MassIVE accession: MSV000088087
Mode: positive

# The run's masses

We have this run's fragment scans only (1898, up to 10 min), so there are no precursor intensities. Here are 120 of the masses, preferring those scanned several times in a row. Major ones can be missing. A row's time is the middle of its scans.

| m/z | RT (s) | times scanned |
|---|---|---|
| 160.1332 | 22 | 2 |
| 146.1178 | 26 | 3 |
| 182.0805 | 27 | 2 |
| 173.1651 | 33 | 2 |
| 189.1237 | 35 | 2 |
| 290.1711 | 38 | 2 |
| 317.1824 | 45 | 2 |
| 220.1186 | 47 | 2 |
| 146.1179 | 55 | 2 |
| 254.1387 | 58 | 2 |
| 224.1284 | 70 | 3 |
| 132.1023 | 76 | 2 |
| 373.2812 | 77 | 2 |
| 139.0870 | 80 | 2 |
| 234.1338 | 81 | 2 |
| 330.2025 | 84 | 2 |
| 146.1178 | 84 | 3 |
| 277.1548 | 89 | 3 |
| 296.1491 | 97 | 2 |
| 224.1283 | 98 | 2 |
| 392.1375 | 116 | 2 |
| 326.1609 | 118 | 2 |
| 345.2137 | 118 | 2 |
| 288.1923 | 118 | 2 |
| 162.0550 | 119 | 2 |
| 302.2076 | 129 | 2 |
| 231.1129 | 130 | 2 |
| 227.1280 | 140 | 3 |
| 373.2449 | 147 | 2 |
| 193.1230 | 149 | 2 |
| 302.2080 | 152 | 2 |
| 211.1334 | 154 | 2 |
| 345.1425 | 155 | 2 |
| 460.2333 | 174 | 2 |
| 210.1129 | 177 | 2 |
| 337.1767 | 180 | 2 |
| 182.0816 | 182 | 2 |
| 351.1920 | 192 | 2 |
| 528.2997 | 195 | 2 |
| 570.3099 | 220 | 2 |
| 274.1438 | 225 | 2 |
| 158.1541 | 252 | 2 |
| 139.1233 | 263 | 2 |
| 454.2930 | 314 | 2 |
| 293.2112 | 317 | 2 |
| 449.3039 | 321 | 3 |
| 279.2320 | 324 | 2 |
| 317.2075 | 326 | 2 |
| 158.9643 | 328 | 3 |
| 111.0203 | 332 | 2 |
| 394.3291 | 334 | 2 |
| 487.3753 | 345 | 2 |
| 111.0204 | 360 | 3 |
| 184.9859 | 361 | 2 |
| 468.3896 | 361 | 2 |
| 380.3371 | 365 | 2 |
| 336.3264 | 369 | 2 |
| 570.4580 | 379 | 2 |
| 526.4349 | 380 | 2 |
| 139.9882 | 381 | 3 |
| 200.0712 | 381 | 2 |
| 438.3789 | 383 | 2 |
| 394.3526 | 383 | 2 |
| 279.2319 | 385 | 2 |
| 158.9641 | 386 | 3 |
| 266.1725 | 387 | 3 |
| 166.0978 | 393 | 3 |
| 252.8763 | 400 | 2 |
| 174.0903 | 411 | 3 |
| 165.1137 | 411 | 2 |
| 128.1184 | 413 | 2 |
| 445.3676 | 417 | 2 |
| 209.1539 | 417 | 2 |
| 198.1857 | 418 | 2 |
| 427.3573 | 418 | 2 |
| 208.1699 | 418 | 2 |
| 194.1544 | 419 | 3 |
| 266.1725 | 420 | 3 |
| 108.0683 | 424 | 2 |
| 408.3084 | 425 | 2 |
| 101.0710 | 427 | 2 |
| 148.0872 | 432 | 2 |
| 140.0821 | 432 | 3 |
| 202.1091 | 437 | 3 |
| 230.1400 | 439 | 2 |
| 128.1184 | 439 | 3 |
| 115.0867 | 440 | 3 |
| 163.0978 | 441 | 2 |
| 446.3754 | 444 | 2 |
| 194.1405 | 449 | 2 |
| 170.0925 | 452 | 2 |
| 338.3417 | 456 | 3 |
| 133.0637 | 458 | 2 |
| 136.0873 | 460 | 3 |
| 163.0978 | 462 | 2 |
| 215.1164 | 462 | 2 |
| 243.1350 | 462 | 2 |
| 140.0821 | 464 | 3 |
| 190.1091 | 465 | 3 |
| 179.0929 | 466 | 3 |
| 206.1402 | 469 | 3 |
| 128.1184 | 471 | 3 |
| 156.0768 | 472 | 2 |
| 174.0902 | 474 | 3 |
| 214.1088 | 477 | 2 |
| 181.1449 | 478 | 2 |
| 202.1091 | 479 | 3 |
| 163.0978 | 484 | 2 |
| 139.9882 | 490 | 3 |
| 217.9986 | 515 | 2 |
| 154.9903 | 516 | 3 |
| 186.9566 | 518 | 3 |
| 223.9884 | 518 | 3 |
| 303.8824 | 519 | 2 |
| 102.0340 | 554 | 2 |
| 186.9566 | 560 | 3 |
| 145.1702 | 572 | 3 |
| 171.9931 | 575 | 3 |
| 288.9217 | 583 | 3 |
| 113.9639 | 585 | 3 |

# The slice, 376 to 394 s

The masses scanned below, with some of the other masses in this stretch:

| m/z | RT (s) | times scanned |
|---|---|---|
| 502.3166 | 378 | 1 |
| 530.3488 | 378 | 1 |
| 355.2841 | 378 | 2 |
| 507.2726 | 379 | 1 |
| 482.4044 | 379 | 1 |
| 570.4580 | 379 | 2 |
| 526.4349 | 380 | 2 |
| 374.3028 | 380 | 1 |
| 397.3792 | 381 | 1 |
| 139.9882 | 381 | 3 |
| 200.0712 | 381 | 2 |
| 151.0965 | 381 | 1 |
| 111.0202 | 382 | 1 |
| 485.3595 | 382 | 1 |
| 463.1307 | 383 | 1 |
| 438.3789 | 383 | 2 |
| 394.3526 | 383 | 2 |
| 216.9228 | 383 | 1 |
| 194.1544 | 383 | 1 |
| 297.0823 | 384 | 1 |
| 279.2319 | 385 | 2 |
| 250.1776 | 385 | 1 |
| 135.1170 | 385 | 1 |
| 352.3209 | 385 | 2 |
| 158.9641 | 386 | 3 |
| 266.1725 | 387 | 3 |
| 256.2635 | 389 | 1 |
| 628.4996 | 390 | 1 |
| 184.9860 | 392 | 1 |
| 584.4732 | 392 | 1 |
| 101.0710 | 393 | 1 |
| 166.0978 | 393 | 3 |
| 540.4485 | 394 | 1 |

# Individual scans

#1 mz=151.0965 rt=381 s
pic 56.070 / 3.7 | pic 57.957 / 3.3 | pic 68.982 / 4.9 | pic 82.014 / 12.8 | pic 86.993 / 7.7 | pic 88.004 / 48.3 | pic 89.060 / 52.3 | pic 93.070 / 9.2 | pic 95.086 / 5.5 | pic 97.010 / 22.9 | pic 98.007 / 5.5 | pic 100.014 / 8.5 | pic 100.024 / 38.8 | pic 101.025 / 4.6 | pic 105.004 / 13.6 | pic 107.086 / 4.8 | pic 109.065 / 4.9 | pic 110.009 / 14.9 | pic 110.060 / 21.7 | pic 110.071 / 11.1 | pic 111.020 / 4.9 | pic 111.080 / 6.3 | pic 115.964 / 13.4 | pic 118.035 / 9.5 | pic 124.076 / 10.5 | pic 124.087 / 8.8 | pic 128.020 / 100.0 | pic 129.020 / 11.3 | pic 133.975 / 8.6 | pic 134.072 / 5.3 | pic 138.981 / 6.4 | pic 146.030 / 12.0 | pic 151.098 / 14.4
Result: Composition C6H15O4+; not identified further. Some main peaks are unassigned, so the spectrum may be mixed.

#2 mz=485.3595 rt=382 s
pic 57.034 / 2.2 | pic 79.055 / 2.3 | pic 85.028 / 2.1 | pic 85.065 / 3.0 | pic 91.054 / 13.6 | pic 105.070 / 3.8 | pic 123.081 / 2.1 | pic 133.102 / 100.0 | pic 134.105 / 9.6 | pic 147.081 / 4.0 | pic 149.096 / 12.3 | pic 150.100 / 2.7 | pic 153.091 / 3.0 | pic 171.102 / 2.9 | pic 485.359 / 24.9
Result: Tentative composition C29H50NaO4+. This ion alone may not settle the call.
Fragment ions: 91.054 C7H7+ | 133.102 C10H13+ | 149.096 C10H13O+ | 485.359 precursor

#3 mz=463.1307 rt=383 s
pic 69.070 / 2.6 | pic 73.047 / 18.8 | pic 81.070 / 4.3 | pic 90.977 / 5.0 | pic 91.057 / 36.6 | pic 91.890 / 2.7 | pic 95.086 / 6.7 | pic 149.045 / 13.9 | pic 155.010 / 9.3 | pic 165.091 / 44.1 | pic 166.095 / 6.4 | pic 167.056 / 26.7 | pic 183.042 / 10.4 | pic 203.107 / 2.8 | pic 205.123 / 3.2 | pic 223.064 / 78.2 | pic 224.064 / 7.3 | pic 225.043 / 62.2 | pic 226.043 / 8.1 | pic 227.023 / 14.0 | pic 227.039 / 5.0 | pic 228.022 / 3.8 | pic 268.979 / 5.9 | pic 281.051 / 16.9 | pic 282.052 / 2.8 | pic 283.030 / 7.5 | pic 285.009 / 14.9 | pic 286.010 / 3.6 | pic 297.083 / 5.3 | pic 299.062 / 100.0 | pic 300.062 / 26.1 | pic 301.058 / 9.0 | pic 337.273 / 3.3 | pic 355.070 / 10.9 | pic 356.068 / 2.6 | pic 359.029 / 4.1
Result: Small ions: 165.091 C10H13O2+, 149.045 C5H9O5+, 95.086 C7H11+. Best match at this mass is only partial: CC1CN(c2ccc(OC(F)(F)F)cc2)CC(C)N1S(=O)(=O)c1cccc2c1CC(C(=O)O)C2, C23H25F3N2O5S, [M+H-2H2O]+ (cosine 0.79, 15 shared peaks).

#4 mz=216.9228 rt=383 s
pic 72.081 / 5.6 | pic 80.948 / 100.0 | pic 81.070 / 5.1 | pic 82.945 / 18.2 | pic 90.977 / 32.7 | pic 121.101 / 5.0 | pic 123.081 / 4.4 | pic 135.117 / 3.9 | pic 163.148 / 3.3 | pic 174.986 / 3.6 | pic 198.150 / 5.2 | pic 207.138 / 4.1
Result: Likely salt cluster ion: C2O2ClF3Na3+.

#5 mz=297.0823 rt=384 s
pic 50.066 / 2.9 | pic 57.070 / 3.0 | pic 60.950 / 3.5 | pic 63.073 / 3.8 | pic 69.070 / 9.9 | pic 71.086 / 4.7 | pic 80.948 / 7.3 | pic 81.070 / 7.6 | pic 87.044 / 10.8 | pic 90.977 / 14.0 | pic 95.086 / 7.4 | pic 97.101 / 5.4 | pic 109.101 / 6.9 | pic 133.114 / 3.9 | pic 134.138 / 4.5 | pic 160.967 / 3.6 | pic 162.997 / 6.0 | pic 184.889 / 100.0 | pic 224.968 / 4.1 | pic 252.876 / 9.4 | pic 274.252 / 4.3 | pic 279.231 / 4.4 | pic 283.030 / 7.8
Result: Small ions: 95.086 C7H11+, 87.044 C4H7O2+, 81.070 C6H9+, 69.070 C5H9+.

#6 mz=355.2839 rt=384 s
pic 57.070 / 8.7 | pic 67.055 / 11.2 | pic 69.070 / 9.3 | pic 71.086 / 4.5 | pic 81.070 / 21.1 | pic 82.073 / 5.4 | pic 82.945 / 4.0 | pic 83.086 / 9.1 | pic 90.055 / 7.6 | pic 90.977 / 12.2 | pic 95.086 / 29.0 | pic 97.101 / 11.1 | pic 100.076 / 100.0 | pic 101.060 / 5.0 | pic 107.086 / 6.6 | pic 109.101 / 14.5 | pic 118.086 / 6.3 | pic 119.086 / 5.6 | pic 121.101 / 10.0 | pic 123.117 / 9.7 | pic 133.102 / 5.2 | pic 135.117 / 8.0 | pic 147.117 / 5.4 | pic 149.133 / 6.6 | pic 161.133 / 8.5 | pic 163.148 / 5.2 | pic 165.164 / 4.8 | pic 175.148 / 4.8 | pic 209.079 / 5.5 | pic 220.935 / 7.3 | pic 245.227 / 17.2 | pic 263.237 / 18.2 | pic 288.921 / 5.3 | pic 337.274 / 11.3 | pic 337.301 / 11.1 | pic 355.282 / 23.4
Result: Tentative composition C21H39O4+.
Fragment ions: 57.070 C4H9+ | 67.055 C5H7+ | 69.070 C5H9+ | 71.086 C5H11+ | 81.070 C6H9+ | 83.086 C6H11+ | 95.086 C7H11+ | 97.101 C7H13+ | 101.060 C5H9O2+ | 107.086 C8H11+ | 109.101 C8H13+ | 119.086 C9H11+ | 121.101 C9H13+ | 123.117 C9H15+ | 133.102 C10H13+ | 135.117 C10H15+ | 147.117 C11H15+ | 149.133 C11H17+ | 161.133 C12H17+ | 163.148 C12H19+ (loss of C9H20O4) | 165.164 C12H21+ (loss of C9H18O4) | 175.148 C13H19+ | 245.227 C18H29+ | 263.237 C18H31O+ (loss of C3H8O3) | 337.274 C21H37O3+ (loss of H2O) | 355.282 precursor

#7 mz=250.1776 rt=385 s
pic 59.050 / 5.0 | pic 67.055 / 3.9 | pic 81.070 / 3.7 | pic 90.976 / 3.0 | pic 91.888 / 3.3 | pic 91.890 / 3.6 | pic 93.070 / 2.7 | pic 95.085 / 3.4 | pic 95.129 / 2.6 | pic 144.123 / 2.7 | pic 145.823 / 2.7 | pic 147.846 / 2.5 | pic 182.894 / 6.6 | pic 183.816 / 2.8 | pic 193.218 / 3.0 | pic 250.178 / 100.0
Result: Composition C13H25NNaO2+; not identified further. This ion alone may not settle the call.

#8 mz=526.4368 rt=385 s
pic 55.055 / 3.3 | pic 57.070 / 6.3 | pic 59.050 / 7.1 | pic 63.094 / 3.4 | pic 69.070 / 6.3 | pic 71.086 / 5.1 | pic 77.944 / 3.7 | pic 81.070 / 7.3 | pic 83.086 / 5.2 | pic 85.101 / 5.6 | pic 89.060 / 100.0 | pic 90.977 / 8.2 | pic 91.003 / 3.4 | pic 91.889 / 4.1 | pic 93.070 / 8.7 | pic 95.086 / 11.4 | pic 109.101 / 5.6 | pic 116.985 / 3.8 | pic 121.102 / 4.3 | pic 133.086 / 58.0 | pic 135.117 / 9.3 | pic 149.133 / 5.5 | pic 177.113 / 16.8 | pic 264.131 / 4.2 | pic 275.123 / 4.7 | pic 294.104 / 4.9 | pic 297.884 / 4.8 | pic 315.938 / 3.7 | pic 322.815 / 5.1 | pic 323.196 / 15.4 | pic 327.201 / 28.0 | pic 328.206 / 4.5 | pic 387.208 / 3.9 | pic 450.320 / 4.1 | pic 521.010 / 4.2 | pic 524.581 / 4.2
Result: Small ions: 149.133 C11H17+, 135.117 C10H15+, 133.086 C6H13O3+, 109.101 C8H13+, 95.086 C7H11+, 93.070 C7H9+, 89.060 C4H9O2+, 85.101 C6H13+, 83.086 C6H11+, 81.070 C6H9+, 71.086 C5H11+, 69.070 C5H9+, 59.050 C3H7O+, 57.070 C4H9+.

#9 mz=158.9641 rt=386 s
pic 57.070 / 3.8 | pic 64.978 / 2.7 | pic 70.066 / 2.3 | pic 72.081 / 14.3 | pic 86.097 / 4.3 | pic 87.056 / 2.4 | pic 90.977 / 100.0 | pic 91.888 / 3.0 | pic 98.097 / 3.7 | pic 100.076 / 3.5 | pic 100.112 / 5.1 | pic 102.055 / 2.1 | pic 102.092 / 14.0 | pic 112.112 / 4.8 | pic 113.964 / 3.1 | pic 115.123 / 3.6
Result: Unknown.

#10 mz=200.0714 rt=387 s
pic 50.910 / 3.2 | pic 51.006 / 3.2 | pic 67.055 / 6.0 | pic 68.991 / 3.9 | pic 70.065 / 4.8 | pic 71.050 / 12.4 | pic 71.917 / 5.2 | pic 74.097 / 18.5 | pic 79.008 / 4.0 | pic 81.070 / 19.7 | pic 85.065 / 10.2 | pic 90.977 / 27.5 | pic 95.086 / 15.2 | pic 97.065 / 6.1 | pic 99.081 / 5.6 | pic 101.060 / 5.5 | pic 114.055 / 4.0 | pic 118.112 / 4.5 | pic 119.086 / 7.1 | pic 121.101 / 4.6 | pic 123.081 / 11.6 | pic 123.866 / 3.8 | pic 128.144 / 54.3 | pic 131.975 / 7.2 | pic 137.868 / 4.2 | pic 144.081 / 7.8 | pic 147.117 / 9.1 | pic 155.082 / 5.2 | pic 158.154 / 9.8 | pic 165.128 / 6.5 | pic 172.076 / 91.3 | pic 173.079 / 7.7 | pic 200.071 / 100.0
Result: Losses from the precursor: CO to 172.076. Small ions: 144.081 C10H10N+, 123.081 C8H11O+, 121.101 C9H13+, 67.055 C5H7+.

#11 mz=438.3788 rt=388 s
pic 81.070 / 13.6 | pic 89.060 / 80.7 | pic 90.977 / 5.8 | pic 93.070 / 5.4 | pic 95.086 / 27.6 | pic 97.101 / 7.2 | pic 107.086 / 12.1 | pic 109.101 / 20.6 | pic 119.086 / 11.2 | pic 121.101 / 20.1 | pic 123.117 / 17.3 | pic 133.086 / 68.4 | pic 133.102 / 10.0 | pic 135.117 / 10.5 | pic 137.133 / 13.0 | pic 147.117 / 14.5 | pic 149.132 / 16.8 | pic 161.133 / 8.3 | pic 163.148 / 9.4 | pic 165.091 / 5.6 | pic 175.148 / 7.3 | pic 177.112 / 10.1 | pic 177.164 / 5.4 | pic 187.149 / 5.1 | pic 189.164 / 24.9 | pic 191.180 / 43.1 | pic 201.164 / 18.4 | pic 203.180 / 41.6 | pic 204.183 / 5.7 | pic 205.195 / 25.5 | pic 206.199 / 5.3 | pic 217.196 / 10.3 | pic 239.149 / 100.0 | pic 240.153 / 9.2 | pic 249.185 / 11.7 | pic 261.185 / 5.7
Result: Likely formula C23H48O6 ([M+NH4]+, ion C23H52NO6+). Class: Organooxygen compounds. A better scan would help confirm this.
Fragment ions: 81.070 C6H9+ | 93.070 C7H9+ | 95.086 C7H11+ | 97.101 C7H13+ | 107.086 C8H11+ | 109.101 C8H13+ | 119.086 C9H11+ | 121.101 C9H13+ | 123.117 C9H15+ | 133.102 C10H13+ | 135.117 C10H15+ | 137.133 C10H17+ | 147.117 C11H15+ | 149.132 C11H17+ | 161.133 C12H17+ | 163.148 C12H19+ | 165.091 C10H13O2+ | 175.148 C13H19+ | 177.164 C13H21+ | 187.149 C14H19+ | 189.164 C14H21+ | 191.180 C14H23+ | 201.164 C15H21+ | 203.180 C15H23+ | 205.195 C15H25+ | 217.196 C16H25+ | 239.149 C10H23O6+ (loss of C13H29N)
Chance of each structure for C23H48O6 [M+NH4]+: 2-[2-[2-[2-(2-tridecoxyethoxy)ethoxy]ethoxy]ethoxy]ethanol, CCCCCCCCCCCCCOCCOCCOCCOCCOCCO: 0.19 | CCCCCCCCCCCC(C)OCCOCCOCCOCCOCCO (in silico): 0.05 | other: 0.76

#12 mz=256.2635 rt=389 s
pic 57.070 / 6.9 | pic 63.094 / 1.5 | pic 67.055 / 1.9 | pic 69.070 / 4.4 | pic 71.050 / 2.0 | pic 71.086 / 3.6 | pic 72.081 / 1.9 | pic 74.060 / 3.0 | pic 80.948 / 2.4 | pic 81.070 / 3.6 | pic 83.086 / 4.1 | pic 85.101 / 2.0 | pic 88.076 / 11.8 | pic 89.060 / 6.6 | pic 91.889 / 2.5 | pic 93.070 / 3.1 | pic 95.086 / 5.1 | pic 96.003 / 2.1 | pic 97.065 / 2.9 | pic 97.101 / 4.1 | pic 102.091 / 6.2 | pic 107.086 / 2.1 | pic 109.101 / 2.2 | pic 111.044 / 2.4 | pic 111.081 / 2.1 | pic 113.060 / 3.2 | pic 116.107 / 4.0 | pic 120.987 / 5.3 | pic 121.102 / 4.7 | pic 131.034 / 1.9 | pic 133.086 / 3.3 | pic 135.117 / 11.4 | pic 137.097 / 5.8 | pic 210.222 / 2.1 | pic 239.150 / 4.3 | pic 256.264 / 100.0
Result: Tentatively Palmitamide, CCCCCCCCCCCCCCCC(N)=O or a related isomer (C16H33NO, [M+H]+). Class: Fatty Acyls.
Fragment ions: 57.070 C4H9+ (loss of C12H25NO) | 67.055 C5H7+ | 69.070 C5H9+ (loss of C11H25NO) | 71.050 C4H7O+ (loss of C12H27N) | 71.086 C5H11+ (loss of C11H23NO) | 72.081 C4H10N+ (loss of C12H24O) | 74.060 C3H8NO+ (loss of C13H26) | 81.070 C6H9+ | 83.086 C6H11+ (loss of C10H23NO) | 85.101 C6H13+ (loss of C10H21NO) | 88.076 C4H10NO+ (loss of C12H24) | 93.070 C7H9+ | 95.086 C7H11+ | 97.065 C6H9O+ | 97.101 C7H13+ (loss of C9H21NO) | 102.091 C5H12NO+ (loss of C11H22) | 107.086 C8H11+ | 109.101 C8H13+ | 111.081 C7H11O+ | 116.107 C6H14NO+ (loss of C10H20) | 121.102 C9H13+ | 135.117 C10H15+ | 210.222 C14H28N+ (loss of C2H6O) | 256.264 precursor

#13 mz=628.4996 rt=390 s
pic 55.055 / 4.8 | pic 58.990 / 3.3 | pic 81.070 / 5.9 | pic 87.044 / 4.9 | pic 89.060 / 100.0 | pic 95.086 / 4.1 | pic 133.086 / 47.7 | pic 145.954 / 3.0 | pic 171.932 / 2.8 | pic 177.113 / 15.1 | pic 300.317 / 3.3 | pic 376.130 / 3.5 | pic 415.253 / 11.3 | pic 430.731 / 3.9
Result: Tentatively CCCCCCCCCCCCCCOCCOCCOCCOCCOCCOCCOCCOCCOCCO or a related isomer (C32H66O10, [M+NH4]+). Class: Organooxygen compounds.
Fragment ions: 55.055 C4H7+ | 81.070 C6H9+ | 87.044 C4H7O2+ | 89.060 C4H9O2+ | 95.086 C7H11+ | 133.086 C6H13O3+ | 177.113 C8H17O4+ | 415.253 C18H39O10+

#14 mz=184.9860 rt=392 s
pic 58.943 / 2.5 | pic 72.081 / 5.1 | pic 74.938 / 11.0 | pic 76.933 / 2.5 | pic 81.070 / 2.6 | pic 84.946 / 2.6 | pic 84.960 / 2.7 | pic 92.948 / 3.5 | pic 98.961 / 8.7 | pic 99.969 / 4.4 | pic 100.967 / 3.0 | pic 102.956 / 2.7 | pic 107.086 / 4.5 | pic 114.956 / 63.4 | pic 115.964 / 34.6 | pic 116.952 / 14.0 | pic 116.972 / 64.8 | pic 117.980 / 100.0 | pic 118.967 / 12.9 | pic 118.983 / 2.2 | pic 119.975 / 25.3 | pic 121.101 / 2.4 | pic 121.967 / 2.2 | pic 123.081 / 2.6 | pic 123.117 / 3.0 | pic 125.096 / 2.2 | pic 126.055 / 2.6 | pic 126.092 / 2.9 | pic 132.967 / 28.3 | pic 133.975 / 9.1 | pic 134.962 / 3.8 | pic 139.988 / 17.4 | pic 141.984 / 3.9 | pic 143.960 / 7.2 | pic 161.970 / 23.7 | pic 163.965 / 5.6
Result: Likely inorganic or metal-containing ion.

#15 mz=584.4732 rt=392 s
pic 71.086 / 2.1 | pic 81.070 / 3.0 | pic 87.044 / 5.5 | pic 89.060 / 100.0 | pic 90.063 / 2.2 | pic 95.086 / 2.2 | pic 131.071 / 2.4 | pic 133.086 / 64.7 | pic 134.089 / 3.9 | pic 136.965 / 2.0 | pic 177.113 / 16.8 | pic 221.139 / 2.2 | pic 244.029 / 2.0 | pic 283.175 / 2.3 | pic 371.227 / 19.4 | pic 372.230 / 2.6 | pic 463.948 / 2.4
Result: Tentatively CCCCCCCCCCCCCCOCCOCCOCCOCCOCCOCCOCCOCCO or a related isomer (C30H62O9, [M+NH4]+). Class: Organooxygen compounds.
Fragment ions: 87.044 C4H7O2+ | 89.060 C4H9O2+ | 133.086 C6H13O3+ | 177.113 C8H17O4+ | 371.227 C16H35O9+

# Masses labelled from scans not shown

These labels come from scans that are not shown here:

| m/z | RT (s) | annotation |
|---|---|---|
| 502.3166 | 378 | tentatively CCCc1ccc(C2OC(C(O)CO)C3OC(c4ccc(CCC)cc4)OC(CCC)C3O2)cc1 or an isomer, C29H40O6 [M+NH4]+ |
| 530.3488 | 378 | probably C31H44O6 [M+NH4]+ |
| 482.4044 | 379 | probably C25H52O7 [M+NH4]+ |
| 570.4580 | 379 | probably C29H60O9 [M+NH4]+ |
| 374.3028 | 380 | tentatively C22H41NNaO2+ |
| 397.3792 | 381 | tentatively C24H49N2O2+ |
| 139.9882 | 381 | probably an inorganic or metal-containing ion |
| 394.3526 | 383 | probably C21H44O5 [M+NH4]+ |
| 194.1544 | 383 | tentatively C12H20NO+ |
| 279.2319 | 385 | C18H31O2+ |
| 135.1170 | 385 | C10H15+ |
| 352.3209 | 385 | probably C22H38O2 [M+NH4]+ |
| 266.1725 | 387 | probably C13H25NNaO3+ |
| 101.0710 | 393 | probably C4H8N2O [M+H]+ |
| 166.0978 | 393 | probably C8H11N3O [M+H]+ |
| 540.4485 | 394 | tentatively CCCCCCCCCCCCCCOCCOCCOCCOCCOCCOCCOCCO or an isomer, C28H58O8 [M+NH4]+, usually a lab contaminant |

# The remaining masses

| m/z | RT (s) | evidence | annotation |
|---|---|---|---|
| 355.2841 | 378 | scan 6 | tentatively C21H39O4+ |
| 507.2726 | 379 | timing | probably [M+Na]+ of the molecule that gives 502.3166 (C29H40O6) |
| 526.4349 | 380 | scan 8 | unknown |
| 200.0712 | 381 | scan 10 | unknown |
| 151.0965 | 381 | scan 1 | probably C6H15O4+ (the spectrum may be mixed) |
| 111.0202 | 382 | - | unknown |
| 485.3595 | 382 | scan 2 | tentatively C29H50NaO4+ |
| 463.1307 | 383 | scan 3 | unknown |
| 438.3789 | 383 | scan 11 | probably C23H48O6 [M+NH4]+ |
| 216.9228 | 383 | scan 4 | probably a salt cluster ion |
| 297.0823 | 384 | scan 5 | unknown |
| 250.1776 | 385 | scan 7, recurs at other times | probably C13H25NNaO2+ (perhaps background, or a peak's tail) |
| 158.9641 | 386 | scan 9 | unknown |
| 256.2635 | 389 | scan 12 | tentatively Palmitamide or an isomer, C16H33NO [M+H]+, usually a lab contaminant |
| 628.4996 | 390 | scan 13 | tentatively CCCCCCCCCCCCCCOCCOCCOCCOCCOCCOCCOCCOCCOCCO or an isomer, C32H66O10 [M+NH4]+, usually a lab contaminant |
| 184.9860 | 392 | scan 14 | probably an inorganic or metal-containing ion |
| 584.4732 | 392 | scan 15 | tentatively CCCCCCCCCCCCCCOCCOCCOCCOCCOCCOCCOCCOCCO or an isomer, C30H62O9 [M+NH4]+, usually a lab contaminant |

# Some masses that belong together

- At 378 s, 2 masses probably come from one molecule, tentatively CCCc1ccc(C2OC(C(O)CO)C3OC(c4ccc(CCC)cc4)OC(CCC)C3O2)cc1 or an isomer (C29H40O6): 502.3166 [M+NH4]+ and 507.2726 [M+Na]+.